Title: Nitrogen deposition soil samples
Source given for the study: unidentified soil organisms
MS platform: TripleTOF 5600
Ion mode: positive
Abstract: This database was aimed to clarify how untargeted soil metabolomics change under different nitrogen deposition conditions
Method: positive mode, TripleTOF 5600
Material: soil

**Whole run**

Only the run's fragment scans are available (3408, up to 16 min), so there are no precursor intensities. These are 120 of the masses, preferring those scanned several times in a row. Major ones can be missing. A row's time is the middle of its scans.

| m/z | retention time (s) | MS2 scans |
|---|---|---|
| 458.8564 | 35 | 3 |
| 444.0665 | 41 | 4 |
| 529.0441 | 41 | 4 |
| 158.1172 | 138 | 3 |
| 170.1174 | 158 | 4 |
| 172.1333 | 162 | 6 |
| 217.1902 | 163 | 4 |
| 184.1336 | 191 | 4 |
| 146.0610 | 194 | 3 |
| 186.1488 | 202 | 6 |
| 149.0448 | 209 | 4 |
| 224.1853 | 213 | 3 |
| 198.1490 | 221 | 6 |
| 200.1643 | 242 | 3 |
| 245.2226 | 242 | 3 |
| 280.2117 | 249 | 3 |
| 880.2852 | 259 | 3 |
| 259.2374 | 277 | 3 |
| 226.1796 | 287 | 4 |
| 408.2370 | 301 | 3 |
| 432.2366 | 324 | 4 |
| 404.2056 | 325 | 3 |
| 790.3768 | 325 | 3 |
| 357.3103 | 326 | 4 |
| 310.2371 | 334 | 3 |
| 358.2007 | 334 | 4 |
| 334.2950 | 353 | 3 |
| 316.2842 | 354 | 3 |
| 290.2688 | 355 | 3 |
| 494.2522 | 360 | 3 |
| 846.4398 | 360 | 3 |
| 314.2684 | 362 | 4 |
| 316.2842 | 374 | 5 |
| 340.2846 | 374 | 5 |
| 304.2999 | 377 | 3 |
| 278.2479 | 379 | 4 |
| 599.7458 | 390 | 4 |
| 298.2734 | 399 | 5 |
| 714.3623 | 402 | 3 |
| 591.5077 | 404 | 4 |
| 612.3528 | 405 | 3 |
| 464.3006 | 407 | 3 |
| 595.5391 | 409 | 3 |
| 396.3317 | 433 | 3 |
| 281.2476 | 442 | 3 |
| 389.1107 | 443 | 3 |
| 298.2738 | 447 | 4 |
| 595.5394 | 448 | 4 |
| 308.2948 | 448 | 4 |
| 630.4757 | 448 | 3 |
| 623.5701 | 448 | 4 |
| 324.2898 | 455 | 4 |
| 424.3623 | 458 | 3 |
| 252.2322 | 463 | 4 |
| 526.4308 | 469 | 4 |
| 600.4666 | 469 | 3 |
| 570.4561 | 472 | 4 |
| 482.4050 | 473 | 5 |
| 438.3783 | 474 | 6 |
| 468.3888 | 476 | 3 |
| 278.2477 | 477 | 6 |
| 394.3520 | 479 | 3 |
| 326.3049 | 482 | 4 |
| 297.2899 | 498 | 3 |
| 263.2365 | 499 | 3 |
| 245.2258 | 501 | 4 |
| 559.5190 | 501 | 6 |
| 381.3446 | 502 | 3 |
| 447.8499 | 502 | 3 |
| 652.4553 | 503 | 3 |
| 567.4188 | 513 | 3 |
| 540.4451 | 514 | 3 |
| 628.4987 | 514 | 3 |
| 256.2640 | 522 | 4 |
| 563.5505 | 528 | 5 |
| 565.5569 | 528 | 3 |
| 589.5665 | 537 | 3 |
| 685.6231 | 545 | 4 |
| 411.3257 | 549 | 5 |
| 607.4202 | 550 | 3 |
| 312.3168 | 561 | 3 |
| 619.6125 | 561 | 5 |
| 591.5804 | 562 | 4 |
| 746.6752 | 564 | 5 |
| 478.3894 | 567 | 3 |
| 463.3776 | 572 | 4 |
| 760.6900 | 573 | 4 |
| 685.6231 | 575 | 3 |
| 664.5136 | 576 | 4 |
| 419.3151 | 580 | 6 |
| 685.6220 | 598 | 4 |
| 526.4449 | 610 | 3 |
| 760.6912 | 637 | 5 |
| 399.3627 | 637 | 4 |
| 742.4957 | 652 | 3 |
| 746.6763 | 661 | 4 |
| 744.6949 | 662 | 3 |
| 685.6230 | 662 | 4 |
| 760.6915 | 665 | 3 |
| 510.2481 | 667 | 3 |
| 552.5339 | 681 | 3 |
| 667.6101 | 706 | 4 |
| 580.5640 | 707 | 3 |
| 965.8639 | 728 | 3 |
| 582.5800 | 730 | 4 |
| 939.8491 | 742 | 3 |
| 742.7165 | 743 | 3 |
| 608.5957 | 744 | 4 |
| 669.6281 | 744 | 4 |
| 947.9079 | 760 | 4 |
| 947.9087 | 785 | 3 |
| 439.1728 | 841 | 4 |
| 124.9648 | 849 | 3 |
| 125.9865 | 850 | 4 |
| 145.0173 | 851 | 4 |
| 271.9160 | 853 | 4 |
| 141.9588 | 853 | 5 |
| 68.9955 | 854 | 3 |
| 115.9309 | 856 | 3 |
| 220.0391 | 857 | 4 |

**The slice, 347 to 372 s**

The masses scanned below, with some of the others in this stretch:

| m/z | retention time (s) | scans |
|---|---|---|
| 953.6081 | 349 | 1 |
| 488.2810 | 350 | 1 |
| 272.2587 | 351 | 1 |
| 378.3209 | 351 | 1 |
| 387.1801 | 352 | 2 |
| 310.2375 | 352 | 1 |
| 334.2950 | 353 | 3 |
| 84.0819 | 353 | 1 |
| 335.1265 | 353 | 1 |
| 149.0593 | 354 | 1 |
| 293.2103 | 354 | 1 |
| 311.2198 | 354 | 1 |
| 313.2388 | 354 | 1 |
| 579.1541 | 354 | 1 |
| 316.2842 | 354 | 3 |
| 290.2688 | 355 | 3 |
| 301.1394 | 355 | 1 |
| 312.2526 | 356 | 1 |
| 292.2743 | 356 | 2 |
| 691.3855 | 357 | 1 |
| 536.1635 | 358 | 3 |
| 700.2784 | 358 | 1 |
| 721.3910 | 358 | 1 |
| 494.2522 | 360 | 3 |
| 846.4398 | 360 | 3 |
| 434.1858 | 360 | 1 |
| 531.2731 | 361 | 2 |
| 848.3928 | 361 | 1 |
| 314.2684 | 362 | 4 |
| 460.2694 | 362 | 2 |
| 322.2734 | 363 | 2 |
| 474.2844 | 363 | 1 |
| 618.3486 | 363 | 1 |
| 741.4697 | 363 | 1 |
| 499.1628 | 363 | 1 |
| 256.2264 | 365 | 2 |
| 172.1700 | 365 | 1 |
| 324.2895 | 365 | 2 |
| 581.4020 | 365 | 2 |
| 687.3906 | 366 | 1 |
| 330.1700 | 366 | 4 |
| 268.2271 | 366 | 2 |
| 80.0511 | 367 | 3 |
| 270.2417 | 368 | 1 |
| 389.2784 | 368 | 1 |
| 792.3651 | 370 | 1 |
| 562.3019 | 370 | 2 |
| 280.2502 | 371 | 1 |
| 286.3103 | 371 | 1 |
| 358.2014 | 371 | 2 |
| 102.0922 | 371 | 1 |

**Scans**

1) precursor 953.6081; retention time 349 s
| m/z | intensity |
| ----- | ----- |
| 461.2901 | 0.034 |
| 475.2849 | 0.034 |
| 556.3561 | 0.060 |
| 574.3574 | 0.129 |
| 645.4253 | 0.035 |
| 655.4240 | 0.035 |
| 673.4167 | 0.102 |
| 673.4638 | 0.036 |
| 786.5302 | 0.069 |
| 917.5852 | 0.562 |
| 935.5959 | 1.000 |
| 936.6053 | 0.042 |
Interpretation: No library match. No formula scored well. Losses from the precursor: H2O to 935.5959, 2 H2O to 917.5852.

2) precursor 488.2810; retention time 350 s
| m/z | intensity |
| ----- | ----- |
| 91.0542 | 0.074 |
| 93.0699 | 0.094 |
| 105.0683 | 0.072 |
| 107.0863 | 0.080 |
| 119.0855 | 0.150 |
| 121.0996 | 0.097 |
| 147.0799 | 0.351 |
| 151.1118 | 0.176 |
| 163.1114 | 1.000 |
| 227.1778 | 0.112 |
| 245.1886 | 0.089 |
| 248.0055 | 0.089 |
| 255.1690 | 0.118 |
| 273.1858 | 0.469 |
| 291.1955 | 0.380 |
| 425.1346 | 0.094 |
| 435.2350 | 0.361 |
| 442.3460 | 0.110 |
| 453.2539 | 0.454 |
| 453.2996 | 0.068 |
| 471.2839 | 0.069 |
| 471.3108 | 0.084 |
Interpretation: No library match. No formula scored well. Fragments with one fitting formula: 119.0855 C9H11+, 107.0863 C8H11+, 93.0699 C7H9+, 91.0542 C7H7+.

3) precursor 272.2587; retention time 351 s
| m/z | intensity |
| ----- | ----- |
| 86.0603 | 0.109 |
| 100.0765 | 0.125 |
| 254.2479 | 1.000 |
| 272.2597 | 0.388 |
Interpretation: Composition C16H34NO2+; not identified further. May be an in-source fragment. Estimated probability 1.00.
Peak formulas, by exact mass:
m/z 86.0603 C4H8NO+
m/z 100.0765 C5H10NO+
m/z 254.2479 C16H32NO+ loss of H2O
m/z 272.2597 C16H34NO2+ precursor

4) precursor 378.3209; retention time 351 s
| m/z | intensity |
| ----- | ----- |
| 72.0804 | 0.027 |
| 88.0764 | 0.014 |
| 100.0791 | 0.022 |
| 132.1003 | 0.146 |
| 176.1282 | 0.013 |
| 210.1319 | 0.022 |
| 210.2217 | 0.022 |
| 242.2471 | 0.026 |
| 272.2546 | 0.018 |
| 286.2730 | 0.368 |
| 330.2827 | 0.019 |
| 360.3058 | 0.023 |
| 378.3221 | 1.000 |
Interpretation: C20H44NO5+; most likely C20H44NO5 as [M]+. No structure assigned. This scan alone may not settle the call. Estimated probability 0.75.
Structure candidates for C20H44NO5 [M]+, most likely first:
CCCCCCCCCCCC[N+](CCO)(CC(O)CO)CC(O)CO (in silico) (0.14)
none of these (0.86)
Peak formulas, by exact mass:
m/z 72.0804 C4H10N+
m/z 242.2471 C15H32NO+
m/z 286.2730 C17H36NO2+ loss of C3H8O3
m/z 378.3221 C20H44NO5+ precursor

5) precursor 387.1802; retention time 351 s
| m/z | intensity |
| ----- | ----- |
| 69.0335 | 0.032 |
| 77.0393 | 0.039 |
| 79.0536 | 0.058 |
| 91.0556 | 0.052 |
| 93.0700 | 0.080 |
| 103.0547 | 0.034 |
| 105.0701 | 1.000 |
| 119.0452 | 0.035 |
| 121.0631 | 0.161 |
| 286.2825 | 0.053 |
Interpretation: C22H27O6+; most likely C22H26O6 as [M+H]+. No structure assigned. Estimated probability 0.90.
Structure candidates for C22H26O6 [M+H]+, most likely first:
Cc1ccc(C2OC3COC(c4ccc(C)cc4)OC3C(C(O)CO)O2)cc1 (0.51)
Cc1ccc(C2OCC(C3OC(c4ccc(C)cc4)OC3C(O)CO)O2)cc1 (0.05)
Cc1ccc(C2OCC(C(O)C(O)C3COC(c4ccc(C)cc4)O3)O2)cc1 (0.04)
none of these (0.40)
Peak formulas, by exact mass:
m/z 79.0536 C6H7+
m/z 93.0700 C7H9+
m/z 105.0701 C8H9+

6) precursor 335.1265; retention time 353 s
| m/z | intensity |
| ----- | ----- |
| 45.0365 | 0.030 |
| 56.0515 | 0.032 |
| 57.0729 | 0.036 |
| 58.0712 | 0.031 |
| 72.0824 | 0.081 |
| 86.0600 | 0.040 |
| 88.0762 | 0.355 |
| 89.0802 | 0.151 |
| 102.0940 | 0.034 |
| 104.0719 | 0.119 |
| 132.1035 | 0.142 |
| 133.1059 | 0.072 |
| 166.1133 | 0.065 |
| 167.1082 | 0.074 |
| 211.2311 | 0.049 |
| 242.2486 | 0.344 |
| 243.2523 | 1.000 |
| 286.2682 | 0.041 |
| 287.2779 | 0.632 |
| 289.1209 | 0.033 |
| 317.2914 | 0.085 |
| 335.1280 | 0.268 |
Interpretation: Tentative composition C19H20NaO4+. Another ion of the same compound would help confirm this.

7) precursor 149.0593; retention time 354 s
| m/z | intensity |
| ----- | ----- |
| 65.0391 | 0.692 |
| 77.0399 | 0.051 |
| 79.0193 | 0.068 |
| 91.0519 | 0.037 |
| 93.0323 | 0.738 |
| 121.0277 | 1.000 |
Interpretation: Composition C9H9O2+; not identified further. This scan alone may not settle the call. Estimated probability 0.98.
Structure candidates for C9H10O3 [M+H-H2O]+, most likely first:
4-ethoxybenzoic acid, CCOc1ccc(C(=O)O)cc1 (0.14)
none of these (0.86)
Peak formulas, by exact mass:
m/z 65.0391 C5H5+ loss of C4H4O2
m/z 121.0277 C7H5O2+ loss of C2H4

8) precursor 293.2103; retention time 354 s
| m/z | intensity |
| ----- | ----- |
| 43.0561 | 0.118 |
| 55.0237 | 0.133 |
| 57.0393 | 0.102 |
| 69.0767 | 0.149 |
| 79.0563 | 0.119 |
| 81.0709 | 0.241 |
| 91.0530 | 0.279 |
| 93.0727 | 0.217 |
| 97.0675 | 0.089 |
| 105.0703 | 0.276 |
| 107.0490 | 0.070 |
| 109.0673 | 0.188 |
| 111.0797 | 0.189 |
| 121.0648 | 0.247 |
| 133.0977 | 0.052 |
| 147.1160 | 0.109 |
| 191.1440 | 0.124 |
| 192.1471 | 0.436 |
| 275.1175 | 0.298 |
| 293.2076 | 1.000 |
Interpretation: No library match. No formula scored well. Fragments with one fitting formula: 105.0703 C8H9+, 81.0709 C6H9+.

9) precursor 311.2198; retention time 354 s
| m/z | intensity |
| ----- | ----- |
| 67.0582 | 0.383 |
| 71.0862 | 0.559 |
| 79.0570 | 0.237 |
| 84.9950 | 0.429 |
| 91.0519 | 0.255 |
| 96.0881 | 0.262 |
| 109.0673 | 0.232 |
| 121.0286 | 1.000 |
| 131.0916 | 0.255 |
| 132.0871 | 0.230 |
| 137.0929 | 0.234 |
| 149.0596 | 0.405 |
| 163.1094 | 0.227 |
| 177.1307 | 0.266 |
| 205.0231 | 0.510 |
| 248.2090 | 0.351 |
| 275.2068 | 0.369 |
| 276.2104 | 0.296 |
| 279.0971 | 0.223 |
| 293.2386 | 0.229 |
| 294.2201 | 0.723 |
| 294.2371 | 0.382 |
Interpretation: Tentative composition C18H31O4+. This scan alone may not settle the call. Much of the strong signal is not assigned to this ion.

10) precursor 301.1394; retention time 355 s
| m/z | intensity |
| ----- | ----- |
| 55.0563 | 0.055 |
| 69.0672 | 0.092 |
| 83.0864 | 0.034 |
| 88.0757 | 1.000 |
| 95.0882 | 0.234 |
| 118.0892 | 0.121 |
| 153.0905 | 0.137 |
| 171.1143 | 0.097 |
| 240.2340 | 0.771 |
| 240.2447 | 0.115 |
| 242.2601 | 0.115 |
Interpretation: Tentative composition C16H22NaO4+. This scan alone may not settle the call.

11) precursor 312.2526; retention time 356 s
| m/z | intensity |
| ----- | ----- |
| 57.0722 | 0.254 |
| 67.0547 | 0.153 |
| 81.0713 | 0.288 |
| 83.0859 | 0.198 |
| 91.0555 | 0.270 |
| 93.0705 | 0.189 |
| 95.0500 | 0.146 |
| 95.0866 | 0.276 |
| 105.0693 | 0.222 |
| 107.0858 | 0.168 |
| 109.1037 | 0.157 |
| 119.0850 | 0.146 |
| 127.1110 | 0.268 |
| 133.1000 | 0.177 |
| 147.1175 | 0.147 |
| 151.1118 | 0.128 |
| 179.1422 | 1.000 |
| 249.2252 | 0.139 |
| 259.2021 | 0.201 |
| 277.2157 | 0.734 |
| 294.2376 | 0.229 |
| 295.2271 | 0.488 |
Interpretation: C18H34NO3+; most likely C18H30O3 as [M+NH4]+. No structure assigned. Estimated probability 0.80.
Structure candidates for C18H30O3 [M+NH4]+, most likely first:
7-(5-heptylfuran-2-yl)heptanoic acid, CCCCCCCc1ccc(CCCCCCC(=O)O)o1 (0.14)
none of these (0.86)
Peak formulas, by exact mass:
m/z 67.0547 C5H7+
m/z 83.0859 C6H11+
m/z 93.0705 C7H9+
m/z 95.0500 C6H7O+
m/z 95.0866 C7H11+
m/z 105.0693 C8H9+
m/z 107.0858 C8H11+
m/z 119.0850 C9H11+
m/z 127.1110 C8H15O+
m/z 147.1175 C11H15+
m/z 151.1118 C10H15O+
m/z 179.1422 C12H19O+
m/z 277.2157 C18H29O2+ loss of H2O + NH3
m/z 295.2271 C18H31O3+ loss of NH3

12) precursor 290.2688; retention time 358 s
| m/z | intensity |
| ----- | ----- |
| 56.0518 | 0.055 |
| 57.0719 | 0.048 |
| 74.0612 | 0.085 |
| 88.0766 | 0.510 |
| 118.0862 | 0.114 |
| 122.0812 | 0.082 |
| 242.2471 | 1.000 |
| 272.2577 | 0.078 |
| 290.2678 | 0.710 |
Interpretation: Tentative composition C16H36NO3+. Estimated probability 0.50.
Structure candidates for C16H36NO3 [M]+, most likely first:
dodecyl-hydroxy-bis(2-hydroxyethyl)azanium, CCCCCCCCCCCC[N+](O)(CCO)CCO (0.43)
none of these (0.57)
Peak formulas, by exact mass:
m/z 74.0612 C3H8NO+
m/z 88.0766 C4H10NO+
m/z 118.0862 C5H12NO2+
m/z 122.0812 C4H12NO3+
m/z 242.2471 C15H32NO+ loss of CH4O2
m/z 272.2577 C16H34NO2+ loss of H2O
m/z 290.2678 C16H36NO3+ precursor

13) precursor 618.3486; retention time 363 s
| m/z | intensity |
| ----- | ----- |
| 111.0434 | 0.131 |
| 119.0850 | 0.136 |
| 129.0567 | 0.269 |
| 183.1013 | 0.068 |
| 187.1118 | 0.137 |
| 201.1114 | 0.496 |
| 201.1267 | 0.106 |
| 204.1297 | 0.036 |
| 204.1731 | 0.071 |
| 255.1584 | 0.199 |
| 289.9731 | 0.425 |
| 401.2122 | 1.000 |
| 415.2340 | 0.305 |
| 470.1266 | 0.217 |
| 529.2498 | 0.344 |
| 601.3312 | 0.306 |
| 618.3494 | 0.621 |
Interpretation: Tentative composition C30H52NO12+. Estimated probability 0.85.
Peak formulas, by exact mass:
m/z 111.0434 C6H7O2+
m/z 119.0850 C9H11+
m/z 183.1013 C10H15O3+
m/z 187.1118 C13H15O+
m/z 201.1114 C10H17O4+
m/z 201.1267 C14H17O+
m/z 255.1584 C14H23O4+
m/z 415.2340 C21H35O8+
m/z 529.2498 C25H39NO11+•
m/z 618.3494 C30H52NO12+ precursor

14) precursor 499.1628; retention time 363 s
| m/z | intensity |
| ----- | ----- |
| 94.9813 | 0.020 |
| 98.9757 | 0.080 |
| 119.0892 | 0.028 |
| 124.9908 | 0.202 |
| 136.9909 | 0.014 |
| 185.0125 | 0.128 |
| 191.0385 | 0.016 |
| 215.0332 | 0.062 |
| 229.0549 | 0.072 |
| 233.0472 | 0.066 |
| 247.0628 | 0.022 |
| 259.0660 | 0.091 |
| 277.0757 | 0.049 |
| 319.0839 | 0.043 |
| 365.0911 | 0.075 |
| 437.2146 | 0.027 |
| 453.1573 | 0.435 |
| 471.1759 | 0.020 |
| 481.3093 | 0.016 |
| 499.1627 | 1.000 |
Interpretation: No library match. Candidate ion formulas, none certain: C23H31O10S+ 0.45. Losses from the precursor: CH2O2 to 453.1573.

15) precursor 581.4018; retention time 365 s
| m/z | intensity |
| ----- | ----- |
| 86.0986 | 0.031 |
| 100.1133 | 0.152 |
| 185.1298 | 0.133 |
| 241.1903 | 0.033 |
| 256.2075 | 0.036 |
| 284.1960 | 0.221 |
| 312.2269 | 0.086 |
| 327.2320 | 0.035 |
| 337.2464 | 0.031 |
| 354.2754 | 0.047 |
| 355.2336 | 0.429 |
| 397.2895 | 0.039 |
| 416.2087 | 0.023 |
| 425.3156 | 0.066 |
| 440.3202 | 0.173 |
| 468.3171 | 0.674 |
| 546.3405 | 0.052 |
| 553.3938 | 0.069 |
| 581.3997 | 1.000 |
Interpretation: Tentative composition C29H53N6O6+. Estimated probability 0.63.
Peak formulas, by exact mass:
m/z 100.1133 C6H14N+
m/z 185.1298 C9H17N2O2+
m/z 256.2075 C18H26N+
m/z 327.2320 C22H31O2+
m/z 354.2754 C19H36N3O3+
m/z 355.2336 C17H31N4O4+
m/z 468.3171 C23H42N5O5+
m/z 581.3997 C29H53N6O6+ precursor

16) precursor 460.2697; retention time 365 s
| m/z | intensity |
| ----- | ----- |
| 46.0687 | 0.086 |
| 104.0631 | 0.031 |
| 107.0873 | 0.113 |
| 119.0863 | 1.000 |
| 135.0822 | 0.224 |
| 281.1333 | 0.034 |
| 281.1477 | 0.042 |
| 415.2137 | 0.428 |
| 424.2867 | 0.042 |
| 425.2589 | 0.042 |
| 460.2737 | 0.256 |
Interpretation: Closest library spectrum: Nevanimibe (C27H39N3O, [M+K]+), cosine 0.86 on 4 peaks; too weak to name it. No formula scored well. Losses from the precursor: C2H7N to 415.2137. Fragments with one fitting formula: 119.0863 C9H11+.

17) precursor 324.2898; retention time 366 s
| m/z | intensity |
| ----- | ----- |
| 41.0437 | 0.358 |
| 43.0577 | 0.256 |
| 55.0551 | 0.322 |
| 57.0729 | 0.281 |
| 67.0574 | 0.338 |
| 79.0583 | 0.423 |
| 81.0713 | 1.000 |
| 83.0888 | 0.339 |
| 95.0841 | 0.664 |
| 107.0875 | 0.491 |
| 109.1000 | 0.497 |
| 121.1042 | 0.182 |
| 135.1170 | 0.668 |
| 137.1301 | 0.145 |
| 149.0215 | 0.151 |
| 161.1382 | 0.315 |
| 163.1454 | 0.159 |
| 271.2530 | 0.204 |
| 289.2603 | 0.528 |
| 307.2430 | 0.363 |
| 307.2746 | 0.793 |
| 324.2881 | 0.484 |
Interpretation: Composition C20H38NO2+; not identified further. Much of the strong signal is not assigned to this ion.

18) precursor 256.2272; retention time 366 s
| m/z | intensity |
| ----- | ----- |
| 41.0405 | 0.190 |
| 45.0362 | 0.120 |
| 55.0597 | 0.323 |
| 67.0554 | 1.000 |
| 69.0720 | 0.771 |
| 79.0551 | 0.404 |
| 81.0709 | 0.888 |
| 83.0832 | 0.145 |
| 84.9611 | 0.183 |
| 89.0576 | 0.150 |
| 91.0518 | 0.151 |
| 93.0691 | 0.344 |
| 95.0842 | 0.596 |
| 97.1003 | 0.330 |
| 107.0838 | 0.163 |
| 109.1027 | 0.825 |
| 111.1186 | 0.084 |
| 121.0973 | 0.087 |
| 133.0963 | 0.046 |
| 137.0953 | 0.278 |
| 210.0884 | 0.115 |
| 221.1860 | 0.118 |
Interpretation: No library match. No formula scored well. Fragments with one fitting formula: 97.1003 C7H13+, 81.0709 C6H9+.

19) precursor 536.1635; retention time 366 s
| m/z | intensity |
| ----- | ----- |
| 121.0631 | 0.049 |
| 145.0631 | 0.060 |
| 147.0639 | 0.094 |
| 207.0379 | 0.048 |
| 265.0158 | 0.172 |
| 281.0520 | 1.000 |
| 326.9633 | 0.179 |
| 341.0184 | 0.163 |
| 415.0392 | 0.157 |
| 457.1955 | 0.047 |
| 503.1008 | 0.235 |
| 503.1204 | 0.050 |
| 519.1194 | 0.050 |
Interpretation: Likely siloxane background ion. Estimated probability 0.95.

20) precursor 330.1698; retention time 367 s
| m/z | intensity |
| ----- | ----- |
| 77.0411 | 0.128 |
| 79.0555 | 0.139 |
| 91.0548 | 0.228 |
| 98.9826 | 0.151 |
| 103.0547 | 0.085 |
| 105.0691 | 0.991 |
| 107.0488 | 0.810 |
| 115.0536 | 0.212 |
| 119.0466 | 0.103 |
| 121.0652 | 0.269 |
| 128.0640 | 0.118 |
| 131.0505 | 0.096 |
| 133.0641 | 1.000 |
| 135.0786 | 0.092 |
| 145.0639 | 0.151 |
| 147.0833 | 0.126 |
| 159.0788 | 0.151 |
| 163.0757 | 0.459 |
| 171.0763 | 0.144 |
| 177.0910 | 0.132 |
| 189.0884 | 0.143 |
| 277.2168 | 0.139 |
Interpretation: [M+NH4]+ of C19H20O4; a weak lead is c1cc(OCC2CO2)ccc1Cc1ccc(OCC2CO2)cc1 or something close to it. Estimated probability 0.56.
Structure candidates for C19H20O4 [M+NH4]+, most likely first:
c1cc(OCC2CO2)ccc1Cc1ccc(OCC2CO2)cc1 (0.30)
c1ccc(OCC2CO2)c(Cc2ccccc2OCC2CO2)c1 (0.12)
c1ccc(OCC2CO2)c(Cc2ccc(OCC3CO3)cc2)c1 (0.07)
none of these (0.51)
Peak formulas, by exact mass:
m/z 91.0548 C7H7+
m/z 103.0547 C8H7+
m/z 105.0691 C8H9+
m/z 107.0488 C7H7O+
m/z 115.0536 C9H7+
m/z 121.0652 C8H9O+
m/z 133.0641 C9H9O+
m/z 163.0757 C10H11O2+
m/z 177.0910 C11H13O2+

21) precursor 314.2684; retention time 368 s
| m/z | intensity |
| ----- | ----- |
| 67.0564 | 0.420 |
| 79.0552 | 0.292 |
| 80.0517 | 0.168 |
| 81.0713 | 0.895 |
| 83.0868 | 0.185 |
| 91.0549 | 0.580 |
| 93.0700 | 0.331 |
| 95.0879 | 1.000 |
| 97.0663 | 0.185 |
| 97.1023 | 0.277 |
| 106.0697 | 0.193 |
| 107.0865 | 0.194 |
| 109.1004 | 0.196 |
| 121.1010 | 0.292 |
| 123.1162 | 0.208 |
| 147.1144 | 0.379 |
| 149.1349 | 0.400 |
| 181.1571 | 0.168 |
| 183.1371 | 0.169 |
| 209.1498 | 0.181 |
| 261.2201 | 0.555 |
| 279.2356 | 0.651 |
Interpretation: Composition C18H36NO3+; not identified further. This scan alone may not settle the call.

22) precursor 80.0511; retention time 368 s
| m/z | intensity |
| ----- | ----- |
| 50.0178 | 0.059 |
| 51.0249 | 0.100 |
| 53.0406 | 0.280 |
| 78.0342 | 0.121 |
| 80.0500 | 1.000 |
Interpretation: Composition C5H6N+; not identified further.

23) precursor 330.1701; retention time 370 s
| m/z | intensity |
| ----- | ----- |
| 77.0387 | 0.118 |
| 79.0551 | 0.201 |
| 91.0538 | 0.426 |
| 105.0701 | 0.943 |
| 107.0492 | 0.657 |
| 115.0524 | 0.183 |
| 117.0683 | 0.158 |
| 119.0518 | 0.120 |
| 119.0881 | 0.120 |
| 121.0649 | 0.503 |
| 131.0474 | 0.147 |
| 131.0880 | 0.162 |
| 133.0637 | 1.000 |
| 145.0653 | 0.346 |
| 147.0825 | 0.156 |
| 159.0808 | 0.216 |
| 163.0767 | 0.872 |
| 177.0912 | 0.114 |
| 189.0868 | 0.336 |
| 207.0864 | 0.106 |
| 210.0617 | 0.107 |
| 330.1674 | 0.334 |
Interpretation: Composition C19H24NO4+; not identified further. Estimated probability 1.00.
Peak formulas, by exact mass:
m/z 77.0387 C6H5+
m/z 79.0551 C6H7+
m/z 91.0538 C7H7+
m/z 105.0701 C8H9+
m/z 107.0492 C7H7O+
m/z 121.0649 C8H9O+
m/z 145.0653 C10H9O+
m/z 159.0808 C11H11O+
m/z 163.0767 C10H11O2+
m/z 177.0912 C11H13O2+
m/z 330.1674 C19H24NO4+ precursor

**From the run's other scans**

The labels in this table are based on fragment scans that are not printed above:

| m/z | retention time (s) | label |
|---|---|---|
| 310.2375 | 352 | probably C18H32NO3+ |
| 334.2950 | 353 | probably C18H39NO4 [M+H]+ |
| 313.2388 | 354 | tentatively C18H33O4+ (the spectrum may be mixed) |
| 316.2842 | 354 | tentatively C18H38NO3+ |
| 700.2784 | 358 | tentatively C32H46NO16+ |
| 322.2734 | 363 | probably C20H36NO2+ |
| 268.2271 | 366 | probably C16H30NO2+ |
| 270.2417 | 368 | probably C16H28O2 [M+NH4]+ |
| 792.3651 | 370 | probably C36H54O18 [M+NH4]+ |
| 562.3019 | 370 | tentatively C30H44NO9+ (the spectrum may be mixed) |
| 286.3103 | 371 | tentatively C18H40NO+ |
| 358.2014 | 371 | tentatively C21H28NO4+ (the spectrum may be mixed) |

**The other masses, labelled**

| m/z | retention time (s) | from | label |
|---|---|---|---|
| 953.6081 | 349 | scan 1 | no label |
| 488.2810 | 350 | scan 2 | no label |
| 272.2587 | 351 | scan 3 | C16H34NO2+ |
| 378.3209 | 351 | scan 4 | probably C20H44NO5 [M]+ |
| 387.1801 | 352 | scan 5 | probably C22H26O6 [M+H]+ |
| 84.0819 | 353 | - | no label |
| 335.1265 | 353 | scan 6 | tentatively C19H20NaO4+ |
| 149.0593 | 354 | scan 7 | probably C9H9O2+ |
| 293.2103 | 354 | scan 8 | no label |
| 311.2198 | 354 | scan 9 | tentatively C18H31O4+ (the spectrum may be mixed) |
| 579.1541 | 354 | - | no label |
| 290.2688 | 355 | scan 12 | tentatively C16H36NO3+ |
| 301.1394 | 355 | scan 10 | tentatively C16H22NaO4+ |
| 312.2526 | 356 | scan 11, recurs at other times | probably C18H30O3 [M+NH4]+ (perhaps background, or a peak's tail) |
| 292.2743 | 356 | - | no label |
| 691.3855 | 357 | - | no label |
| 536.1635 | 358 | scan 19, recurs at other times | probably a siloxane background ion (perhaps background, or a peak's tail) |
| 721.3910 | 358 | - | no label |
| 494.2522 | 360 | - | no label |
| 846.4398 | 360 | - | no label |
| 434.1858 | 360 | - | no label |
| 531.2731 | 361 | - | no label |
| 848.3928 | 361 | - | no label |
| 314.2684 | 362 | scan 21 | probably C18H36NO3+ |
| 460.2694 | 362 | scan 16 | no label |
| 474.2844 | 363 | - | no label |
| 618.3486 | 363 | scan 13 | tentatively C30H52NO12+ |
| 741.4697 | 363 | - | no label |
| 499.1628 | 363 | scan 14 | no label |
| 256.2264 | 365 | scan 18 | no label |
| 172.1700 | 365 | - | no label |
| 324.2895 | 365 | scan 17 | probably C20H38NO2+ (the spectrum may be mixed) |
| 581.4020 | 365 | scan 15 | tentatively C29H53N6O6+ |
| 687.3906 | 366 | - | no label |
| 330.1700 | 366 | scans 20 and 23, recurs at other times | tentatively c1cc(OCC2CO2)ccc1Cc1ccc(OCC2CO2)cc1 or an isomer, C19H20O4 [M+NH4]+, usually a lab contaminant (perhaps background, or a peak's tail) |
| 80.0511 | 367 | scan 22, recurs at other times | probably C5H6N+ (perhaps background, or a peak's tail) |
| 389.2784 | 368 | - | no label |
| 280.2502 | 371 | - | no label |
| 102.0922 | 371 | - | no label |